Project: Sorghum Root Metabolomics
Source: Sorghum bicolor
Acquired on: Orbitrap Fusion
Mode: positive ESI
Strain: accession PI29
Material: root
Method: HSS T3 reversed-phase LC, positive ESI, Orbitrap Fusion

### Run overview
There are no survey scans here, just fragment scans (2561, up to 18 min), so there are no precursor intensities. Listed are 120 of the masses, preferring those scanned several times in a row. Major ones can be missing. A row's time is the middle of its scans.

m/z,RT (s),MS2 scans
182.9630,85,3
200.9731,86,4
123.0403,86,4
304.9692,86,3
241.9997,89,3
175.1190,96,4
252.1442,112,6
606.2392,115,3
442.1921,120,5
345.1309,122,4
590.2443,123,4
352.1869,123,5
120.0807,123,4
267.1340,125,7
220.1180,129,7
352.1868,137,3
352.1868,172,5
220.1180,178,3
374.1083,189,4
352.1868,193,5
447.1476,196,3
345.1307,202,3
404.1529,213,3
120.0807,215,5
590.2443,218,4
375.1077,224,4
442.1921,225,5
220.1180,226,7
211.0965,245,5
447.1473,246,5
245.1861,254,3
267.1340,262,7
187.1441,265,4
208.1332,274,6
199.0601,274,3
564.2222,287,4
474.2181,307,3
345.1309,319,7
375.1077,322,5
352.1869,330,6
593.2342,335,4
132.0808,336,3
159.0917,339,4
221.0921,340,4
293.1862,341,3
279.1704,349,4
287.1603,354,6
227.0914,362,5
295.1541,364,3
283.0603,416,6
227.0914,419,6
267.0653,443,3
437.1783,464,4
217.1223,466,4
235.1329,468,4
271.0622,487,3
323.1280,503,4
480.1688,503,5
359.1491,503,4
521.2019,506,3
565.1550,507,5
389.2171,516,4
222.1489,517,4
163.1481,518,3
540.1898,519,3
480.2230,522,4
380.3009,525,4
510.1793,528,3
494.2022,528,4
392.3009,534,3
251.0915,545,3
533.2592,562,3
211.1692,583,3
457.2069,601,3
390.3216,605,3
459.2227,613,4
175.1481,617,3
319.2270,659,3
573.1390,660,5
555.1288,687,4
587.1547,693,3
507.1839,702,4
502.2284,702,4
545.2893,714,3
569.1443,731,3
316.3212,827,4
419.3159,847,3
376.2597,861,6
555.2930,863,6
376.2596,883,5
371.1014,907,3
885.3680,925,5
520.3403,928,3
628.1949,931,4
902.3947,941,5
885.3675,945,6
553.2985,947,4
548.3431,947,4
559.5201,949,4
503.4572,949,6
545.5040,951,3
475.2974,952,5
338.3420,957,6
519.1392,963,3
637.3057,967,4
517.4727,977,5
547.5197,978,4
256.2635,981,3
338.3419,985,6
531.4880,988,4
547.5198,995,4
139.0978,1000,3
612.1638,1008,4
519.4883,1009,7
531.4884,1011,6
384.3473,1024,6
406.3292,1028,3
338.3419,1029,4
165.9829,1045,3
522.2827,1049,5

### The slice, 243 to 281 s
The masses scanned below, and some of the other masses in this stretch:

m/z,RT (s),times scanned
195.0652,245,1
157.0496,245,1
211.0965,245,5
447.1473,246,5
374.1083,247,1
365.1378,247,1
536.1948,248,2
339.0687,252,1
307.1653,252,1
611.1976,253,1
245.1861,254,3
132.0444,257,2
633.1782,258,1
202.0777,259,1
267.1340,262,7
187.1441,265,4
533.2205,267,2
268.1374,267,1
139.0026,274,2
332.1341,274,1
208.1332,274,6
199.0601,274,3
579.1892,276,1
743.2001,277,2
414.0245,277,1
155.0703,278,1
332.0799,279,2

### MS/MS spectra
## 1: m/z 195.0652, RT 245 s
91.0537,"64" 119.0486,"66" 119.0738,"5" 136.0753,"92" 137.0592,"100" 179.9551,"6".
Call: The ion is C10H11O4+. Estimated probability 1.00.
Annotated peaks: 91.0537 C7H7+ (loss of C3H4O4); 119.0486 C8H7O+ (loss of C2H4O3); 137.0592 C8H9O2+ (loss of C2H2O2)

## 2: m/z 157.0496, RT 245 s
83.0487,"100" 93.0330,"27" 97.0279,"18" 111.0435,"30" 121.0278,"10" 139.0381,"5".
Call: The ion is C7H9O4+. Estimated probability 1.00.
Annotated peaks: 83.0487 C5H7O+ (loss of C2H2O3); 93.0330 C6H5O+ (loss of CH2O2 + H2O); 97.0279 C5H5O2+ (loss of C2H4O2); 111.0435 C6H7O2+ (loss of CH2O2); 121.0278 C7H5O2+ (loss of 2 H2O); 139.0381 C7H7O3+ (loss of H2O)

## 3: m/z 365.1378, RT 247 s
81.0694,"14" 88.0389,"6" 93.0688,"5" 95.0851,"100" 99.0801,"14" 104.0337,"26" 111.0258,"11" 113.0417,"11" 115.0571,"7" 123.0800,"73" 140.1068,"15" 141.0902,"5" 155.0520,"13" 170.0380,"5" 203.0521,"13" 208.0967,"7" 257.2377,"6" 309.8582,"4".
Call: Formula candidates: C14H25N2O7S+, score 0.67. If right, neutral C14H24N2O7S, [M+H]+. Assuming C14H25N2O7S+: peaks explained: 208.0967 C11H14NO3+, 203.0521 C12H11OS+, 155.0520 C8H11OS+, 141.0902 C8H13O2+, 140.1068 C8H14NO+, 123.0800 C8H11O+, 115.0571 C6H11S+, 113.0417 C6H9S+, 111.0258 C6H7S+, 104.0337 C3H6NO3+, 99.0801 C6H11O+, 95.0851 C7H11+, 93.0688 C7H9+, 88.0389 C3H6NO2+, 81.0694 C6H9+. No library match.

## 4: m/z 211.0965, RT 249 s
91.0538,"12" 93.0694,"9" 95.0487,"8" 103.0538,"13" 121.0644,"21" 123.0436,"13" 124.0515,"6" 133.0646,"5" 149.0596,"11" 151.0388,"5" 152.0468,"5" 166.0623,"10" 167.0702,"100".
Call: Likely formula C11H14O4 ([M+H]+, ion C11H15O4+). Estimated probability 0.73.
Chance of each structure for C11H14O4 [M+H]+: 3-(4-hydroxy-3,5-dimethoxyphenyl)propanal, COc1cc(CCC=O)cc(OC)c1O 0.16; something else 0.84
Annotated peaks: 91.0538 C7H7+ (loss of C4H8O4); 93.0694 C7H9+ (loss of C4H6O4); 95.0487 C6H7O+ (loss of C5H8O3); 103.0538 C8H7+ (loss of C3H8O4); 121.0644 C8H9O+ (loss of C3H6O3); 123.0436 C7H7O2+ (loss of C4H8O2); 133.0646 C9H9O+ (loss of C2H6O3); 149.0596 C9H9O2+ (loss of C2H6O2); 151.0388 C8H7O3+ (loss of C3H8O); 167.0702 C9H11O3+ (loss of C2H4O)

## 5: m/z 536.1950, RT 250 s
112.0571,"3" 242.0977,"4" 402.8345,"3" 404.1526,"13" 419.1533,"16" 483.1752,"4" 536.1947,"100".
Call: Ion formula probably C20H35NNaO14+. Estimated probability 0.51.
Annotated peaks: 404.1526 C17H26NO10+; 419.1533 C18H27O11+; 536.1947 C20H35NNaO14+ (precursor)

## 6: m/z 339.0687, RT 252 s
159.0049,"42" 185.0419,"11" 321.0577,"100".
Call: Likely formula C13H16O9 ([M+Na]+, ion C13H16NaO9+). Estimated probability 0.99.
Annotated peaks: 159.0049 C7H4NaO3+ (loss of C6H12O6); 185.0419 C6H10NaO5+ (loss of C7H6O4); 321.0577 C13H14NaO8+ (loss of H2O)

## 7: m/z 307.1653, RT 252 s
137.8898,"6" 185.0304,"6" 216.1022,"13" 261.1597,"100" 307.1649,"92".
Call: Likely formula C16H22N2O4 ([M+H]+, ion C16H23N2O4+). Estimated probability 0.88.
Annotated peaks: 261.1597 C15H21N2O2+ (loss of CH2O2); 307.1649 C16H23N2O4+ (precursor)

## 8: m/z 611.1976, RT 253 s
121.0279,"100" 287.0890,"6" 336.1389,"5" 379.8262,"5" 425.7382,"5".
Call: The ion is C28H35O15+. Estimated probability 0.96.
Annotated peaks: 121.0279 C7H5O2+

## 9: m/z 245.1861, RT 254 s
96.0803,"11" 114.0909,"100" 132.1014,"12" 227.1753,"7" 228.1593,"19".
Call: Likely N-(6-aminohexanoyl)-6-aminohexanoic acid, NCCCCCC(=O)NCCCCCC(=O)O (C12H24N2O3, [M+H]+). Estimated probability 0.74. Likely class: Fatty Acyls.
Chance of each structure for C12H24N2O3 [M+H]+: N-(6-aminohexanoyl)-6-aminohexanoic acid, NCCCCCC(=O)NCCCCCC(=O)O 0.74; something else 0.26
Annotated peaks: 96.0803 C6H10N+ (loss of C6H15NO3); 114.0909 C6H12NO+ (piece *C(=O)CCCCCN); 132.1014 C6H14NO2+ (piece *NCCCCCC(=O)O); 227.1753 C12H23N2O2+ (loss of H2O); 228.1593 C12H22NO3+ (loss of NH3)

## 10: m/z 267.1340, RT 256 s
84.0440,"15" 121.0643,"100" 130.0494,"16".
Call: Tentatively gamma-glutamyltyramine, NC(CCC(=O)NCCc1ccc(O)cc1)C(=O)O or a related isomer (C13H18N2O4, [M+H]+). Estimated probability 0.53.
Chance of each structure for C13H18N2O4 [M+H]+: gamma-glutamyltyramine, NC(CCC(=O)NCCc1ccc(O)cc1)C(=O)O 0.44; NC(=O)CCC(NCCc1ccc(O)cc1)C(=O)O 0.03; something else 0.53
Annotated peaks: 84.0440 C4H6NO+ (loss of C9H13NO3); 121.0643 C8H9O+ (loss of C5H10N2O3); 130.0494 C5H8NO3+ (loss of C8H11NO)

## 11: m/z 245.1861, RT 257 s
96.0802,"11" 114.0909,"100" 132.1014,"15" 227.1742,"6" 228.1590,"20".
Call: Likely N-(6-aminohexanoyl)-6-aminohexanoic acid, NCCCCCC(=O)NCCCCCC(=O)O (C12H24N2O3, [M+H]+). Estimated probability 0.74.
Chance of each structure for C12H24N2O3 [M+H]+: N-(6-aminohexanoyl)-6-aminohexanoic acid, NCCCCCC(=O)NCCCCCC(=O)O 0.74; something else 0.26
Annotated peaks: 96.0802 C6H10N+ (loss of C6H15NO3); 114.0909 C6H12NO+ (piece *C(=O)CCCCCN); 132.1014 C6H14NO2+ (piece *NCCCCCC(=O)O); 227.1742 C12H23N2O2+ (loss of H2O); 228.1590 C12H22NO3+ (loss of NH3)

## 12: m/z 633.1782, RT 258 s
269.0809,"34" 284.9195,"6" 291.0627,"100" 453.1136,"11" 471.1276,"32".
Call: Likely formula C28H34O15 ([M+Na]+, ion C28H34NaO15+). Estimated probability 0.74.
Annotated peaks: 269.0809 C16H13O4+; 291.0627 C16H12NaO4+; 453.1136 C22H22NaO9+ (loss of C6H12O6); 471.1276 C24H23O10+

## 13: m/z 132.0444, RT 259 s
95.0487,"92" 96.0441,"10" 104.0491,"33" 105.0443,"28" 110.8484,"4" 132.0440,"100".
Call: Likely formula C8H5NO ([M+H]+, ion C8H6NO+).

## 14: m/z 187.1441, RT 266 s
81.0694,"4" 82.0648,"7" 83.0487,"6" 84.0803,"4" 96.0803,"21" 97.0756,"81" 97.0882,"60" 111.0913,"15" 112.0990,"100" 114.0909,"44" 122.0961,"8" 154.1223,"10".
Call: Likely formula C9H18N2O2 ([M+H]+, ion C9H19N2O2+). Estimated probability 0.91.
Annotated peaks: 81.0694 C6H9+ (loss of C3H10N2O2); 82.0648 C5H8N+ (loss of C4H11NO2); 83.0487 C5H7O+ (loss of C4H12N2O); 84.0803 C5H10N+ (loss of C4H9NO2); 96.0803 C6H10N+ (loss of C3H9NO2); 97.0756 C5H9N2+ (loss of C4H10O2); 111.0913 C6H11N2+ (loss of C3H8O2); 114.0909 C6H12NO+ (loss of C3H7NO); 122.0961 C8H12N+

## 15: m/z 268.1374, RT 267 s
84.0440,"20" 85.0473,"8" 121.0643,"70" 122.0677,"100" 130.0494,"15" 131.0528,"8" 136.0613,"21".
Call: Likely formula C13H18N2O4 ([M+H]+, ion C13H19N2O4+). What was isolated is the M+1 isotope of that ion. Estimated probability 0.72.

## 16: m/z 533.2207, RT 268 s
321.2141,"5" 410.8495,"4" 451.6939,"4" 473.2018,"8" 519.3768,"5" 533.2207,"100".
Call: Ion formula probably C22H38NaO13+. This scan alone may not settle the call.

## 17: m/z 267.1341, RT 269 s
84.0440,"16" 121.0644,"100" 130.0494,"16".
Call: Likely formula C13H18N2O4 ([M+H]+, ion C13H19N2O4+). Estimated probability 1.00.
Chance of each structure for C13H18N2O4 [M+H]+: gamma-glutamyltyramine, NC(CCC(=O)NCCc1ccc(O)cc1)C(=O)O 0.56; something else 0.44
Annotated peaks: 84.0440 C4H6NO+ (loss of C9H13NO3); 121.0644 C8H9O+ (loss of C5H10N2O3); 130.0494 C5H8NO3+ (loss of C8H11NO)

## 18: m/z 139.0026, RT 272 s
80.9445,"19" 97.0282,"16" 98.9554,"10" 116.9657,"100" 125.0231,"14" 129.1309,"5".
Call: Likely inorganic or metal-containing ion. Estimated probability 0.80.

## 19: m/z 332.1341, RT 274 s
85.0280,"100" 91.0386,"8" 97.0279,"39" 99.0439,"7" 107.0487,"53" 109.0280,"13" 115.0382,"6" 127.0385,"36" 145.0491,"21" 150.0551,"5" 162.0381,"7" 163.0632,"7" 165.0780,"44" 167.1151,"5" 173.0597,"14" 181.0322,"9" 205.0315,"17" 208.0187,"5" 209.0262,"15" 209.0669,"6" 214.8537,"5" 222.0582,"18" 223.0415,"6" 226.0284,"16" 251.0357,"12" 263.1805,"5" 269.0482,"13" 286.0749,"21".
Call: The ion is C14H22NO8+. Estimated probability 0.99.
Annotated peaks: 85.0280 C4H5O2+; 91.0386 C3H7O3+; 97.0279 C5H5O2+; 99.0439 C5H7O2+; 107.0487 C7H7O+; 109.0280 C6H5O2+; 115.0382 C5H7O3+; 127.0385 C6H7O3+; 145.0491 C6H9O4+ (loss of C8H13NO4); 150.0551 C8H8NO2+ (loss of C6H14O6); 165.0780 C9H11NO2+•; 173.0597 C11H9O2+

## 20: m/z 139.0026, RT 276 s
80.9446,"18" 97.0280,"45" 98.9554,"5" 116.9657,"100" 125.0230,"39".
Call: Likely inorganic or metal-containing ion. Estimated probability 0.80.

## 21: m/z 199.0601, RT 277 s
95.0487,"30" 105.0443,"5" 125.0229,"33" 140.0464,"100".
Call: [M+H]+ of Syringic acid (C9H10O5); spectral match. c1(O)c(OC)cc(C(=O)O)cc1OC.
Annotated peaks: 95.0487 C6H7O+ (loss of C3H4O4); 125.0229 C6H5O3+ (loss of C3H6O2); 140.0464 C7H8O3+•

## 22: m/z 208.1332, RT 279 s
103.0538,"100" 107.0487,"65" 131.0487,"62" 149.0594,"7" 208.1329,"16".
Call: The ion is C12H18NO2+. Estimated probability 1.00.
Annotated peaks: 103.0538 C8H7+ (loss of C4H11NO2); 107.0487 C7H7O+ (loss of C5H11NO); 131.0487 C9H7O+; 149.0594 C9H9O2+ (loss of C3H9N); 208.1329 C12H18NO2+ (precursor)

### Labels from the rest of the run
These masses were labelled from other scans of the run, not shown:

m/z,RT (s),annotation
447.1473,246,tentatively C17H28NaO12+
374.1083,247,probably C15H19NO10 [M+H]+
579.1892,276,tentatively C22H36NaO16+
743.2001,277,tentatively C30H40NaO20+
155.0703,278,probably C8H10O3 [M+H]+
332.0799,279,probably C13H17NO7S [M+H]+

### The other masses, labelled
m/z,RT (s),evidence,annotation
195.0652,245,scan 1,C10H11O4+
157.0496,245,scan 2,C7H9O4+
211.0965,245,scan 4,probably C11H14O4 [M+H]+
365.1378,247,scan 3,unknown
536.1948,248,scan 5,tentatively C20H35NNaO14+
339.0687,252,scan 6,probably C13H16O9 [M+Na]+
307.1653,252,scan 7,probably C16H22N2O4 [M+H]+
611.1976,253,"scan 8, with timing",probably [M+H]+ of the molecule that gives 633.1782 (C28H34O15)
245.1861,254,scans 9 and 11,"likely N-(6-aminohexanoyl)-6-aminohexanoic acid, C12H24N2O3 [M+H]+, usually a lab contaminant"
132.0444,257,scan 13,probably C8H5NO [M+H]+
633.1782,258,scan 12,probably C28H34O15 [M+Na]+
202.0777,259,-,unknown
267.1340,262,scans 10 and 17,"tentatively gamma-glutamyltyramine or an isomer, C13H18N2O4 [M+H]+"
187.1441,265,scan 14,probably C9H18N2O2 [M+H]+
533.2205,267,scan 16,tentatively C22H38NaO13+
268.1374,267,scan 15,perhaps an isotope peak of C13H19N2O4+
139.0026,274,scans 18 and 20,probably an inorganic or metal-containing ion
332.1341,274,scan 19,C14H22NO8+
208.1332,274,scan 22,C12H18NO2+
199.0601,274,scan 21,"putatively Syringic acid, C9H10O5 [M+H]+"
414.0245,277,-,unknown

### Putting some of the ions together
- At 258 s, 2 masses probably come from one molecule, C28H34O15: 633.1782 [M+Na]+ and 611.1976 [M+H]+.